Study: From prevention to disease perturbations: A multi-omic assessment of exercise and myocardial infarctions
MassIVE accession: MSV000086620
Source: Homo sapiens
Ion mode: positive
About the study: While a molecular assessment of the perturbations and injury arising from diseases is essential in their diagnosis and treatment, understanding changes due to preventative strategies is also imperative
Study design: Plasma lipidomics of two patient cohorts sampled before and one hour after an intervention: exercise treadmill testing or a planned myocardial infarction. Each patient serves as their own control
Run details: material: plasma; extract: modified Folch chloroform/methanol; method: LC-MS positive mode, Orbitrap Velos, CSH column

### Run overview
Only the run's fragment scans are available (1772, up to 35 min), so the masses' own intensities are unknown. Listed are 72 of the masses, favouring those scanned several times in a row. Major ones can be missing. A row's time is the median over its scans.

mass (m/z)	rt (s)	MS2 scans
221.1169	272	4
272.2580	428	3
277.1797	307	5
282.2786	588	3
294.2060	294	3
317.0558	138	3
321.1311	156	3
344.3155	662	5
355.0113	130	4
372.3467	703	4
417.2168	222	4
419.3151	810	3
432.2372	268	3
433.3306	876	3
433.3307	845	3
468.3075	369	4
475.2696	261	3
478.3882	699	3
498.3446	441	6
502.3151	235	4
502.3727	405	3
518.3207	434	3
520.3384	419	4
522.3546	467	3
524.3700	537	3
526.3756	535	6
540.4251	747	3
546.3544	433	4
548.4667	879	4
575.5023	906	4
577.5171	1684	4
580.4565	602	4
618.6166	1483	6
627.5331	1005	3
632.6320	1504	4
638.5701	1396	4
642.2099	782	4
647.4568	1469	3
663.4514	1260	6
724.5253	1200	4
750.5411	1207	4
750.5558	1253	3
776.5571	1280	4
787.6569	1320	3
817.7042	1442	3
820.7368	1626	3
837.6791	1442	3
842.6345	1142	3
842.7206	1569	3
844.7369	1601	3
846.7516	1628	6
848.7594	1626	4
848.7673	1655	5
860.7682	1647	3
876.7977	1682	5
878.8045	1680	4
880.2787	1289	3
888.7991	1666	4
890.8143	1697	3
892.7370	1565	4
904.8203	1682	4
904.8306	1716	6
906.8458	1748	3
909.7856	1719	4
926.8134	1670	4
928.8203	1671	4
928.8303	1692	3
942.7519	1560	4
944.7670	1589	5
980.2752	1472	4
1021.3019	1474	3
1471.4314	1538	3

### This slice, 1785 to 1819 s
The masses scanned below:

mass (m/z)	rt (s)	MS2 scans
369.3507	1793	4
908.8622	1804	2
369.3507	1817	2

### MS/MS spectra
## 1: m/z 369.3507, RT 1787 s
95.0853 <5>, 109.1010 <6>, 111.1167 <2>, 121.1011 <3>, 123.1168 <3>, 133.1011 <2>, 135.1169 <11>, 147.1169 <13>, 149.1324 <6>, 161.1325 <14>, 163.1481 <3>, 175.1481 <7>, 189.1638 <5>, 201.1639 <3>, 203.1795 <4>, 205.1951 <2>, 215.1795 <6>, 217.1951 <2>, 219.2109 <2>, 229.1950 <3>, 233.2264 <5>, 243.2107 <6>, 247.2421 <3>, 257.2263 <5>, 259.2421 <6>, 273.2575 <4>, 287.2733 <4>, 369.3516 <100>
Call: Ion formula C27H45+; adduct and structure open.
Assigned peaks: 369.3516: C27H45+ (precursor); 287.2733: C21H35+ loss of C6H10; 273.2575: C20H33+ loss of C7H12; 259.2421: C19H31+; 257.2263: C19H29+; 247.2421: C18H31+; 243.2107: C18H27+; 233.2264: C17H29+; 229.1950: C17H25+; 219.2109: C16H27+; 217.1951: C16H25+; 215.1795: C16H23+; 205.1951: C15H25+; 203.1795: C15H23+; 201.1639: C15H21+; 189.1638: C14H21+; 175.1481: C13H19+; 163.1481: C12H19+; 161.1325: C12H17+; 149.1324: C11H17+; 147.1169: C11H15+; 135.1169: C10H15+; 133.1011: C10H13+; 123.1168: C9H15+; 121.1011: C9H13+; 111.1167: C8H15+; 109.1010: C8H13+; 95.0853: C7H11+

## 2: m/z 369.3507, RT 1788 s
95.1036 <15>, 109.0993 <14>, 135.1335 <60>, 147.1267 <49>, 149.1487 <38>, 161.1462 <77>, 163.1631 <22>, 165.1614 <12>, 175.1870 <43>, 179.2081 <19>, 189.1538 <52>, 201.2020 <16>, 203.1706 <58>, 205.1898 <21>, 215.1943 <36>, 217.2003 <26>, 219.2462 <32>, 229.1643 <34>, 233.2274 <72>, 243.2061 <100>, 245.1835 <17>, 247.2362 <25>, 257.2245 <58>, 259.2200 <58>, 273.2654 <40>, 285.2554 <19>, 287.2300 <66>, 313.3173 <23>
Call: Tentative composition C27H45+. This scan alone may not settle the call. Much of the strong signal is not assigned to this ion.

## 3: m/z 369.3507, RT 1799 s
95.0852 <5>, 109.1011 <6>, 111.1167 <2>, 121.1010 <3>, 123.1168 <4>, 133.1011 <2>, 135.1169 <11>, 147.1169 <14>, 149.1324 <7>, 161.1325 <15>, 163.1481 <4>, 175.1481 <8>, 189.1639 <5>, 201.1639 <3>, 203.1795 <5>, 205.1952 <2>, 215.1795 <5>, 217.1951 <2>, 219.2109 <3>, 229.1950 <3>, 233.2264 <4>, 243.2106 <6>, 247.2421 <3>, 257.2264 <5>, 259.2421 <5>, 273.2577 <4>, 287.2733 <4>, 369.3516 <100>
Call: Ion formula C27H45+; adduct and structure open.
Assigned peaks: 369.3516: C27H45+ (precursor); 287.2733: C21H35+ loss of C6H10; 273.2577: C20H33+ loss of C7H12; 259.2421: C19H31+; 257.2264: C19H29+; 247.2421: C18H31+; 243.2106: C18H27+; 233.2264: C17H29+; 229.1950: C17H25+; 219.2109: C16H27+; 217.1951: C16H25+; 215.1795: C16H23+; 205.1952: C15H25+; 203.1795: C15H23+; 201.1639: C15H21+; 189.1639: C14H21+; 175.1481: C13H19+; 163.1481: C12H19+; 161.1325: C12H17+; 149.1324: C11H17+; 147.1169: C11H15+; 135.1169: C10H15+; 133.1011: C10H13+; 123.1168: C9H15+; 121.1010: C9H13+; 111.1167: C8H15+; 109.1011: C8H13+; 95.0852: C7H11+

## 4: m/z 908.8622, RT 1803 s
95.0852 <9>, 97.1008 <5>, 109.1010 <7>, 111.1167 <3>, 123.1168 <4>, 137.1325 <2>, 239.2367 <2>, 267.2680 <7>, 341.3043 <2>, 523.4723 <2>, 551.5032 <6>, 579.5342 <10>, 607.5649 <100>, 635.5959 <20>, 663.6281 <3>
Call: Level 3: TG 54:0 | C57H110O6 | [M+NH4]+.
Assigned peaks: 635.5959: C41H79O4+; 607.5649: C39H75O4+; 579.5342: C37H71O4+; 551.5032: C35H67O4+; 267.2680: C18H35O+; 123.1168: C9H15+; 109.1010: C8H13+; 97.1008: C7H13+; 95.0852: C7H11+

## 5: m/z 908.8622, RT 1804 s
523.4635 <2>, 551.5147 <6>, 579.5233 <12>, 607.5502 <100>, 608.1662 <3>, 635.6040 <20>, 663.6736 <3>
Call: Ion formula C57H114NO6+; adduct and structure open.

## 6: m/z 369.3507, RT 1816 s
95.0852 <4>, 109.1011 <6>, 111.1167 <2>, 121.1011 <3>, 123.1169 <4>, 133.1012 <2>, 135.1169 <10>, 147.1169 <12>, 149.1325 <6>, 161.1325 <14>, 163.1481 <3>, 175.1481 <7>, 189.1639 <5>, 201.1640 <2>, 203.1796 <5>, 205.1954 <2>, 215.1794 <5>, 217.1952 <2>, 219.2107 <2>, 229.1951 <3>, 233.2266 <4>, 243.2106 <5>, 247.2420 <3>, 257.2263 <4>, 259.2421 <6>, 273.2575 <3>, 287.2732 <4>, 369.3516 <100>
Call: Ion formula C27H45+; adduct and structure open.
Assigned peaks: 369.3516: C27H45+ (precursor); 287.2732: C21H35+ loss of C6H10; 273.2575: C20H33+ loss of C7H12; 259.2421: C19H31+; 257.2263: C19H29+; 247.2420: C18H31+; 243.2106: C18H27+; 233.2266: C17H29+; 229.1951: C17H25+; 219.2107: C16H27+; 217.1952: C16H25+; 215.1794: C16H23+; 205.1954: C15H25+; 203.1796: C15H23+; 201.1640: C15H21+; 189.1639: C14H21+; 175.1481: C13H19+; 163.1481: C12H19+; 161.1325: C12H17+; 149.1325: C11H17+; 147.1169: C11H15+; 135.1169: C10H15+; 133.1012: C10H13+; 123.1169: C9H15+; 121.1011: C9H13+; 111.1167: C8H15+; 109.1011: C8H13+; 95.0852: C7H11+

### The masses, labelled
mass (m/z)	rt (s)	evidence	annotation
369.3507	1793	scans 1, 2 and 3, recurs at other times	C27H45+ (perhaps background, or a peak's tail)
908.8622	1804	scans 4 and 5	TG 54:0, C57H110O6 [M+NH4]+
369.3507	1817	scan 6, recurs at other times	C27H45+ (perhaps background, or a peak's tail)